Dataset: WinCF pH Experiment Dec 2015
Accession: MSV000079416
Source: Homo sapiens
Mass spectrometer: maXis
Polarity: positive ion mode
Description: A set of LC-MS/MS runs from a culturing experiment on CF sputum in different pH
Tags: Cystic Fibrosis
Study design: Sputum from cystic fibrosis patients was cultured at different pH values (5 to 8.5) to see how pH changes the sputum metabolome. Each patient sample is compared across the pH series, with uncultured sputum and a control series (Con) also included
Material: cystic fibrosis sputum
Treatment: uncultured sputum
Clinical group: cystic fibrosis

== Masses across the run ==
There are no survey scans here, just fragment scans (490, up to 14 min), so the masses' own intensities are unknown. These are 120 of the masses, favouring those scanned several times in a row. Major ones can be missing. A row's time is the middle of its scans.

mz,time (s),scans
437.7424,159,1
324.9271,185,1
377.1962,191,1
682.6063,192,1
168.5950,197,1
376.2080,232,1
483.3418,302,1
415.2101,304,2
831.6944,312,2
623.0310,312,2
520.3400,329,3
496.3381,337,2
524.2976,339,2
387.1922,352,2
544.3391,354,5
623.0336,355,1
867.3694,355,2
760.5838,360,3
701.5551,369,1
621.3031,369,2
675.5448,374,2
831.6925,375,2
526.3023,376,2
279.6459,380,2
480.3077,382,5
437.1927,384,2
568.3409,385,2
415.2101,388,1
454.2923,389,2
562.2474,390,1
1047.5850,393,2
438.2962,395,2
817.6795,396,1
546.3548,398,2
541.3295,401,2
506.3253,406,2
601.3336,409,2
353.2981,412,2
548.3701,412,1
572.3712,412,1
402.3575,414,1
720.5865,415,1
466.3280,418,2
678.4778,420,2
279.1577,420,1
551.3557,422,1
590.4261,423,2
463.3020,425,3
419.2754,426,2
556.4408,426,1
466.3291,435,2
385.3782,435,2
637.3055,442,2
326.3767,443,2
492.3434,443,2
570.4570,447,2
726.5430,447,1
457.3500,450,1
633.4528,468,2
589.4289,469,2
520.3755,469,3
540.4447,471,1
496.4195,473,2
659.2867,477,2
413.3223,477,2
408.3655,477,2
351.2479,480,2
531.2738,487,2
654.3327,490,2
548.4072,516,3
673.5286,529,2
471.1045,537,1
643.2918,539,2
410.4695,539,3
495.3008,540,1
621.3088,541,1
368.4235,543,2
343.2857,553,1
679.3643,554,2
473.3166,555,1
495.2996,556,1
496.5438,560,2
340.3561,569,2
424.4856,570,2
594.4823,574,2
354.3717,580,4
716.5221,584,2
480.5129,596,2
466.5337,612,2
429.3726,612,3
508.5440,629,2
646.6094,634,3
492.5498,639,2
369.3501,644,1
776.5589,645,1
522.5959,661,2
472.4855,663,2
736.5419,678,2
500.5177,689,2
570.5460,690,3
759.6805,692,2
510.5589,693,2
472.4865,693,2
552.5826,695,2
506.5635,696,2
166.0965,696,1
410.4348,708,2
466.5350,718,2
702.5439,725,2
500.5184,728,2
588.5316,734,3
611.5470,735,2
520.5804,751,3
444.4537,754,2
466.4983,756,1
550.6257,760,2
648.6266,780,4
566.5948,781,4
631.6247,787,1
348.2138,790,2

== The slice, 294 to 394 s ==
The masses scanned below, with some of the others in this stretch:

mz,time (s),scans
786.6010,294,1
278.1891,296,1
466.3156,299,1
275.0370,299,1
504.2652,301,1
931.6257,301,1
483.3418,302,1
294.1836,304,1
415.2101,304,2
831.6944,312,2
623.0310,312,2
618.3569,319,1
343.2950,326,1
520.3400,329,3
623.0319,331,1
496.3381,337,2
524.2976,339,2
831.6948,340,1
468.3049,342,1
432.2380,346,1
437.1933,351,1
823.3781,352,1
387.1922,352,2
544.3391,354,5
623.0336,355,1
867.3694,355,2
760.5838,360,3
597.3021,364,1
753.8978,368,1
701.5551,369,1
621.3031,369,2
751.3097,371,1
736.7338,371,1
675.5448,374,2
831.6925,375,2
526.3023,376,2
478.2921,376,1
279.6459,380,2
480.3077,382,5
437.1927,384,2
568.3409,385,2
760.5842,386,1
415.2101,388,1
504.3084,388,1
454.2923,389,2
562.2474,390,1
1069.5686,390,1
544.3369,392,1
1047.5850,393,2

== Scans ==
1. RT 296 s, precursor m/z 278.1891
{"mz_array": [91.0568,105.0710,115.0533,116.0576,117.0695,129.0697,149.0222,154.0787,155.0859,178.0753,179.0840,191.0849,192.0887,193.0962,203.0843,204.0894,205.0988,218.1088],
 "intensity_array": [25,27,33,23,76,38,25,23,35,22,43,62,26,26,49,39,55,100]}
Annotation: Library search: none. Tentative formulas, best first: C20H24N+, score 0.84. The first would be C20H23N as [M+H]+. Assuming C20H24N+: assigned ions: 191.0849 C15H11+, 179.0840 C14H11+, 155.0859 C12H11+, 129.0697 C10H9+, 117.0695 C9H9+, 115.0533 C9H7+.

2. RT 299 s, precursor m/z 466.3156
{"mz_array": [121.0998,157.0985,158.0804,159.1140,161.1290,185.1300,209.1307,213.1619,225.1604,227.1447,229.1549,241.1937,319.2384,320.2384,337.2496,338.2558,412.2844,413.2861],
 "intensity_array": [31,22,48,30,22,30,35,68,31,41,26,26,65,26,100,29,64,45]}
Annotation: Composition C26H44NO6+; not identified further.
Fragment ions: m/z 413.2861 C23H41O6+ (loss of C3H3N) | m/z 412.2844 C26H38NO3+ (loss of 3 H2O) | m/z 337.2496 C24H33O+ | m/z 241.1937 C18H25+ | m/z 213.1619 C16H21+ | m/z 209.1307 C16H17+ | m/z 158.0804 C7H12NO3+ | m/z 121.0998 C9H13+

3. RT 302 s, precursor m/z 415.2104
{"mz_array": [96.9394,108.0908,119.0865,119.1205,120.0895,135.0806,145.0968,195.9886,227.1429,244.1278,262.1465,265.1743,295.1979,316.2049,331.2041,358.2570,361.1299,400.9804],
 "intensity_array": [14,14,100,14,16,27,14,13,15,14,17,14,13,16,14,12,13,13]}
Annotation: Best ion formula, uncertain: C24H31O6+. Much of the strong signal is not assigned to this ion.

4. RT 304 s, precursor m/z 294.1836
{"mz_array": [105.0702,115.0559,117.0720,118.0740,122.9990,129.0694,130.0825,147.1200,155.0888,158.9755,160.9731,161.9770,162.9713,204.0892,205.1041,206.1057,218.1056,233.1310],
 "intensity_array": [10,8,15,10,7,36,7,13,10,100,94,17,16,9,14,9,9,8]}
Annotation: Best ion formula, uncertain: C20H24NO+. Much of the strong signal is not assigned to this ion.

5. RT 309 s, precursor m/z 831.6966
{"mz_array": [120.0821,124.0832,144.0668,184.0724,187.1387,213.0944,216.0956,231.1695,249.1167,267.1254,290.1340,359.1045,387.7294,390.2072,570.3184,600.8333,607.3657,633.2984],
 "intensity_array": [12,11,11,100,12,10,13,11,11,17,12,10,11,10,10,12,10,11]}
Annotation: Tentatively the lipid SM 42:0;O4 (C47H97N2O8P, [M+H-H2O]+). A better scan would help confirm this.
Fragment ions: m/z 290.1340 C9H25NO7P+ | m/z 231.1695 C11H23N2O3+ | m/z 144.0668 C9H8N2+•

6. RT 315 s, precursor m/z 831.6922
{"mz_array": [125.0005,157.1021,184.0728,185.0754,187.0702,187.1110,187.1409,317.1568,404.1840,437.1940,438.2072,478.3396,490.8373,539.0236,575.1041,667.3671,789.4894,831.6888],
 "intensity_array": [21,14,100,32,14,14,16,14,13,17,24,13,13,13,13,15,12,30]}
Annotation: Best ion formula, uncertain: C47H96N2O7P+. A better scan would help confirm this.

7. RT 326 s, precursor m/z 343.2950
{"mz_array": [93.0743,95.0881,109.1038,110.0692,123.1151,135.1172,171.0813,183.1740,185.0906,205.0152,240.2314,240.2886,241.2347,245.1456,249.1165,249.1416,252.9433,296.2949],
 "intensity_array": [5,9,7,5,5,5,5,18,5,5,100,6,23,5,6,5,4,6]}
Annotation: Composition C19H39N2O3+; not identified further.
Fragment ions: m/z 240.2314 C15H30NO+ | m/z 183.1740 C12H23O+ | m/z 135.1172 C10H15+

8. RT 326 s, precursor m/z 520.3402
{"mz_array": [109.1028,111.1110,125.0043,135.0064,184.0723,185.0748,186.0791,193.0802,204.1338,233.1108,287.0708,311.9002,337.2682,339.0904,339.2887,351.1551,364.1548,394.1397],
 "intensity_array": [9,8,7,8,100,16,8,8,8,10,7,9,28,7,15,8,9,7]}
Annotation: Best ion formula, uncertain: C26H51NO7P+. Likely class: Glycerophospholipids.
Fragment ions: m/z 351.1551 C15H28O7P+ | m/z 339.2887 C21H39O3+

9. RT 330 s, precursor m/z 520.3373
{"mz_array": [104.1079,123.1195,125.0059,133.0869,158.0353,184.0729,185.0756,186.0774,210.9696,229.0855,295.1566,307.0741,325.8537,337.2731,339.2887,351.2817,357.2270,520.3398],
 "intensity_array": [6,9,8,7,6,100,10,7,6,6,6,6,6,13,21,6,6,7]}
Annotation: [M+H]+ of LPC 18:2, C26H50NO7P (rule-based lipid annotation).
Fragment ions: m/z 520.3398 precursor | m/z 339.2887 C21H39O3+ | m/z 337.2731 C21H37O3+ | m/z 229.0855 C14H13O3+

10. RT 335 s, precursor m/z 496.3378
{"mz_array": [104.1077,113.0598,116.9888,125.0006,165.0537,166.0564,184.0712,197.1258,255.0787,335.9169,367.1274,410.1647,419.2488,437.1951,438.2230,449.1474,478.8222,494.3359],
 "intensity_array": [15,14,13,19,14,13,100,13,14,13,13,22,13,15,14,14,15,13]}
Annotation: Lipid: LPC 16:0 (C24H50NO7P, [M+H]+).
Fragment ions: m/z 165.0537 C9H9O3+ | m/z 113.0598 C6H9O2+ | m/z 104.1077 C5H14NO+

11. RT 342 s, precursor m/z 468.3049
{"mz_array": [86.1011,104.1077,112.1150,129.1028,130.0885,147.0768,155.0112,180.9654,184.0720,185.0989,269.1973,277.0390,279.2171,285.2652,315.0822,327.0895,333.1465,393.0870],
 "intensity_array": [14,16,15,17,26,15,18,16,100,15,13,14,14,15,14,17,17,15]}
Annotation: [M+H]+ of LPC 14:0, C22H46NO7P (rule-based lipid annotation).
Fragment ions: m/z 104.1077 C5H14NO+

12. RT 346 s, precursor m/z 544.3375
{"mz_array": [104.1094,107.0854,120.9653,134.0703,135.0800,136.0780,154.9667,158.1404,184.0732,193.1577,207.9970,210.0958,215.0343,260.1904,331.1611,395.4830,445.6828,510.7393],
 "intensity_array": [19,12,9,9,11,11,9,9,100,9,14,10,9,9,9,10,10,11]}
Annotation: Composition C28H51NO7P+; not identified further. Likely class: Glycerophospholipids.
Fragment ions: m/z 215.0343 C12H7O4+ | m/z 193.1577 C13H21O+ | m/z 135.0800 C9H11O+ | m/z 107.0854 C8H11+

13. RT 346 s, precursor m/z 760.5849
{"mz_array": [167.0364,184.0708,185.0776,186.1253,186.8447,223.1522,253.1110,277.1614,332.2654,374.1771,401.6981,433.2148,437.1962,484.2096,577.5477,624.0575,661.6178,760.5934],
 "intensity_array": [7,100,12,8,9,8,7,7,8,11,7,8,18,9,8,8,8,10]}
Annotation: Lipid: PC 34:1 (C42H82NO8P, [M+H]+).
Fragment ions: m/z 223.1522 C10H23O5+

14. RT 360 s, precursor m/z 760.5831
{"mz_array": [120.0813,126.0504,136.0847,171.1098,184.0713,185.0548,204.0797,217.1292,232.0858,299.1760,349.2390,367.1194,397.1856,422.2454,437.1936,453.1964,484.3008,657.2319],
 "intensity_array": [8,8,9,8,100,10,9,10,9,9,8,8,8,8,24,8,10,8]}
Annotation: Fragments are those of a phosphatidylcholine. Mass fits PC 34:1, C42H82NO8P, as [M+H]+.
Fragment ions: m/z 484.3008 C22H47NO8P+ | m/z 299.1760 C16H28O3P+ | m/z 204.0797 C15H10N+ | m/z 120.0813 C8H10N+

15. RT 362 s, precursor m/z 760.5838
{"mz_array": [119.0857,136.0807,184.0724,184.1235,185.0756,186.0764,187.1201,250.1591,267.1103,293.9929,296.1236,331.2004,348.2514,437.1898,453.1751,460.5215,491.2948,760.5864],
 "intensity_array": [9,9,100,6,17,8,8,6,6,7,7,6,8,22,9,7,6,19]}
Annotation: [M+H]+ of PC 34:1, C42H82NO8P (rule-based lipid annotation). Only the total of carbons and double bonds is known.
Fragment ions: m/z 760.5864 precursor | m/z 348.2514 C21H34NO3+ | m/z 331.2004 C17H32O4P+ | m/z 296.1236 C11H23NO6P+ | m/z 250.1591 C18H20N+ | m/z 119.0857 C9H11+

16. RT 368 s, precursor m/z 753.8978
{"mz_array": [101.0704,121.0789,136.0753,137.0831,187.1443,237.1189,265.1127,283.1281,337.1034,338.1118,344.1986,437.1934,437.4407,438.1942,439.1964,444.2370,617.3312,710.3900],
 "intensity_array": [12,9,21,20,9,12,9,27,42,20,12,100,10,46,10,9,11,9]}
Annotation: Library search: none. No confident formula. Low-mass fragments fit 101.0704 C4H9N2O+.

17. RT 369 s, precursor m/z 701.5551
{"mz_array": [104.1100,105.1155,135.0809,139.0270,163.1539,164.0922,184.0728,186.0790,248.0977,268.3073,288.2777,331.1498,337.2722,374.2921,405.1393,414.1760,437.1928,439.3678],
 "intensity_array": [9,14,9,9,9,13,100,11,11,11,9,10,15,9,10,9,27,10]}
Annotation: Lipid: SM 34:2;O2 (C39H77N2O6P, [M+H]+).
Fragment ions: m/z 337.2722 C21H37O3+ | m/z 139.0270 C2H8N2O3P+ | m/z 135.0809 C9H11O+

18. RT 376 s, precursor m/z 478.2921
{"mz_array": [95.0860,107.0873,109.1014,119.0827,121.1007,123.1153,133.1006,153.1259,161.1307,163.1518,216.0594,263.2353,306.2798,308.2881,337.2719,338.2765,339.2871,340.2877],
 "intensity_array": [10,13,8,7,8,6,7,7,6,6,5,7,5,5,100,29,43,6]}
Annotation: Fragments are those of a lysophosphatidylethanolamine. Mass fits LPE 18:2, C23H44NO7P, as [M+H]+.
Fragment ions: m/z 339.2871 C21H39O3+ | m/z 337.2719 C21H37O3+ | m/z 306.2798 C20H36NO+ | m/z 263.2353 C18H31O+ | m/z 153.1259 C10H17O+ | m/z 133.1006 C10H13+ | m/z 123.1153 C9H15+ | m/z 121.1007 C9H13+ | m/z 109.1014 C8H13+ | m/z 95.0860 C7H11+

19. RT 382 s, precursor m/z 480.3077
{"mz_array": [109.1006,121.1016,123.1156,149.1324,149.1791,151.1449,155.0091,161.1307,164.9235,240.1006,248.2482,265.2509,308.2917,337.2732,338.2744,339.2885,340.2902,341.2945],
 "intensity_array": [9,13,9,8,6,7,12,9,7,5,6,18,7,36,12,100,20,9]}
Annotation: Fragments are those of a lysophosphatidylethanolamine. Mass fits LPE 18:1, C23H46NO7P, as [M+H]+. The chain is known only by its carbons and double bonds.
Fragment ions: m/z 339.2885 C21H39O3+ | m/z 337.2732 C21H37O3+ | m/z 308.2917 C20H38NO+ | m/z 265.2509 C18H33O+ | m/z 161.1307 C12H17+ | m/z 155.0091 C3H8O5P+ | m/z 149.1324 C11H17+ | m/z 123.1156 C9H15+ | m/z 121.1016 C9H13+ | m/z 109.1006 C8H13+

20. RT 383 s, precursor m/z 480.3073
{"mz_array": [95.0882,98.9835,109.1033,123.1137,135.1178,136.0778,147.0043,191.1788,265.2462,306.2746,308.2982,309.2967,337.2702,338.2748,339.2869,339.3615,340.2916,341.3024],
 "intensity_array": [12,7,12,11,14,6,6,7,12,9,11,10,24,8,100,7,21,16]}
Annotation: lysophosphatidylethanolamine; LPE 18:1; C23H46NO7P; [M+H]+.
Fragment ions: m/z 341.3024 C21H41O3+ | m/z 339.2869 C21H39O3+ | m/z 337.2702 C21H37O3+ | m/z 191.1788 C14H23+ | m/z 147.0043 CH8O6P+ | m/z 98.9835 H4O4P+

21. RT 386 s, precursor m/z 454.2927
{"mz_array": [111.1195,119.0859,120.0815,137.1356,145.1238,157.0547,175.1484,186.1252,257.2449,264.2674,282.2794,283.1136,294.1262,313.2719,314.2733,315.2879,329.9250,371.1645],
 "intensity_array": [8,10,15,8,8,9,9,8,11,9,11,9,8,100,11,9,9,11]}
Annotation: Lipid: LPE 16:0 (C21H44NO7P, [M+H]+).
Fragment ions: m/z 315.2879 C19H39O3+ | m/z 313.2719 C19H37O3+ | m/z 282.2794 C18H36NO+ | m/z 264.2674 C18H34N+ | m/z 257.2449 C16H33O2+ | m/z 175.1484 C13H19+ | m/z 120.0815 C8H10N+ | m/z 119.0859 C9H11+

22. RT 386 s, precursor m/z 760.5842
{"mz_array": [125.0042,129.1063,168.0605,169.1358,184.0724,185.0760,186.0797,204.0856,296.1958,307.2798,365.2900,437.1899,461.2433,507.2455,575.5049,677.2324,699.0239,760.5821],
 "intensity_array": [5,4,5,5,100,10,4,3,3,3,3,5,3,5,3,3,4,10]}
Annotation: Level 3: PC 34:1 | C42H82NO8P | [M+H]+.

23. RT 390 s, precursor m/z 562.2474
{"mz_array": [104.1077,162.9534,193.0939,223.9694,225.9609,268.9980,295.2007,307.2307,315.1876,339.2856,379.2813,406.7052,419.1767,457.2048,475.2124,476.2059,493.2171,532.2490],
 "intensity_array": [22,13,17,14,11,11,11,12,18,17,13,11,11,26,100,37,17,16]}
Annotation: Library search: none. No confident formula. Low-mass fragments fit 104.1077 C5H14NO+.

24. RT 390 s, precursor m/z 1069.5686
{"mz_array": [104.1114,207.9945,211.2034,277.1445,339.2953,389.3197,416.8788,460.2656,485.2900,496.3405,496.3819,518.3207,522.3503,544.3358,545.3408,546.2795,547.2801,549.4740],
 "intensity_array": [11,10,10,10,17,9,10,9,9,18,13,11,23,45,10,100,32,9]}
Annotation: Best ion formula, uncertain: C48H92N2NaO18P2+. Another ion of the same compound would help confirm this. Much of the strong signal is not assigned to this ion.

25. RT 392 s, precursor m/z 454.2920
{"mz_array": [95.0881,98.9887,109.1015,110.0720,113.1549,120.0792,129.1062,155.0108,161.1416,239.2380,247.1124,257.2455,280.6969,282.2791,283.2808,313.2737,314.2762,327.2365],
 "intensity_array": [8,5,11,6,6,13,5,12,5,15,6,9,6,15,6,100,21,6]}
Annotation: LPE 16:0, C21H44NO7P, [M+H]+; lysophosphatidylethanolamine by its class-specific fragments.
Fragment ions: m/z 313.2737 C19H37O3+ | m/z 282.2791 C18H36NO+ | m/z 257.2455 C16H33O2+ | m/z 155.0108 C3H8O5P+ | m/z 120.0792 C8H10N+ | m/z 109.1015 C8H13+

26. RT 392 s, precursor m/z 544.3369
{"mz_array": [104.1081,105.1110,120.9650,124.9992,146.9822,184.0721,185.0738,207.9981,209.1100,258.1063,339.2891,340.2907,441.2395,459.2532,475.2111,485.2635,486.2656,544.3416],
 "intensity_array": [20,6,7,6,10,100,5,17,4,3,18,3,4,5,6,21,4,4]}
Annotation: Composition C26H52NNaO7P+; not identified further.
Fragment ions: m/z 544.3416 precursor | m/z 485.2635 C23H43NaO7P+ (loss of C3H9N) | m/z 339.2891 C21H39O3+ | m/z 207.9981 C3H8NNaO6P+ | m/z 146.9822 C2H5NaO4P+

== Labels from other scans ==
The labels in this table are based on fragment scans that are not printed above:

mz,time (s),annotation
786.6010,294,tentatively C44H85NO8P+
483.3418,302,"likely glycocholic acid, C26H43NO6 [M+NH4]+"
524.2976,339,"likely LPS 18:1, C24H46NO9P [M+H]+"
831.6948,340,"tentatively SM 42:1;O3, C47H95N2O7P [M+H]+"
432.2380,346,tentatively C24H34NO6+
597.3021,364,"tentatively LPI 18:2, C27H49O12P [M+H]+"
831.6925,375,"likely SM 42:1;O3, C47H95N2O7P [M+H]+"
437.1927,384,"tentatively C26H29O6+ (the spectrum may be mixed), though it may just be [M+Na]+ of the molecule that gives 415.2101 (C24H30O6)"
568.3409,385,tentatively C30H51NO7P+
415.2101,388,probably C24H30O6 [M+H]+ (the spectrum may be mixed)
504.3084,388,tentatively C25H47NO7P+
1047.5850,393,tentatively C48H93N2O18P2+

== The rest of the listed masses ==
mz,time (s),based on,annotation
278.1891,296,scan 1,no label
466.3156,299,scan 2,C26H44NO6+
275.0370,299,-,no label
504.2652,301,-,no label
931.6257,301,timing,probably [2M+H]+ of the molecule that gives 483.3418 (likely glycocholic acid)
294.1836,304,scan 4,tentatively C20H24NO+ (the spectrum may be mixed)
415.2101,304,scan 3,tentatively C24H31O6+ (the spectrum may be mixed)
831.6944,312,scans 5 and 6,"tentatively SM 42:0;O4, C47H97N2O8P [M+H-H2O]+"
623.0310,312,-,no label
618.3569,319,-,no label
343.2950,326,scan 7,C19H39N2O3+
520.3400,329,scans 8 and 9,"LPC 18:2, C26H50NO7P [M+H]+"
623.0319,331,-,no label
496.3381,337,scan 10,"LPC 16:0, C24H50NO7P [M+H]+"
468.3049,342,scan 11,"LPC 14:0, C22H46NO7P [M+H]+"
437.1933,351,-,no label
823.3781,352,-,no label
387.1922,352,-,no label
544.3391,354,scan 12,C28H51NO7P+
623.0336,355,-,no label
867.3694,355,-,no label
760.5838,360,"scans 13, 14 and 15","PC 34:1, C42H82NO8P [M+H]+"
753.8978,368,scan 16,no label
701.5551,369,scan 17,"SM 34:2;O2, C39H77N2O6P [M+H]+"
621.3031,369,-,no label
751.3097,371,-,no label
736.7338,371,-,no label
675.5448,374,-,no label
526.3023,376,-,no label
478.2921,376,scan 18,"LPE 18:2, C23H44NO7P [M+H]+"
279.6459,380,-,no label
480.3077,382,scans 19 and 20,"LPE 18:1, C23H46NO7P [M+H]+"
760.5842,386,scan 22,"PC 34:1, C42H82NO8P [M+H]+"
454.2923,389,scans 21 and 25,"LPE 16:0, C21H44NO7P [M+H]+"
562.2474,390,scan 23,no label
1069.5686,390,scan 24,tentatively C48H92N2NaO18P2+ (the spectrum may be mixed)
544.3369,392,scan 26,C26H52NNaO7P+

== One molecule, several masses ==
- At 302 s, 2 masses probably come from one molecule, likely glycocholic acid (C26H43NO6): 483.3418 [M+NH4]+ and 931.6257 [2M+H]+.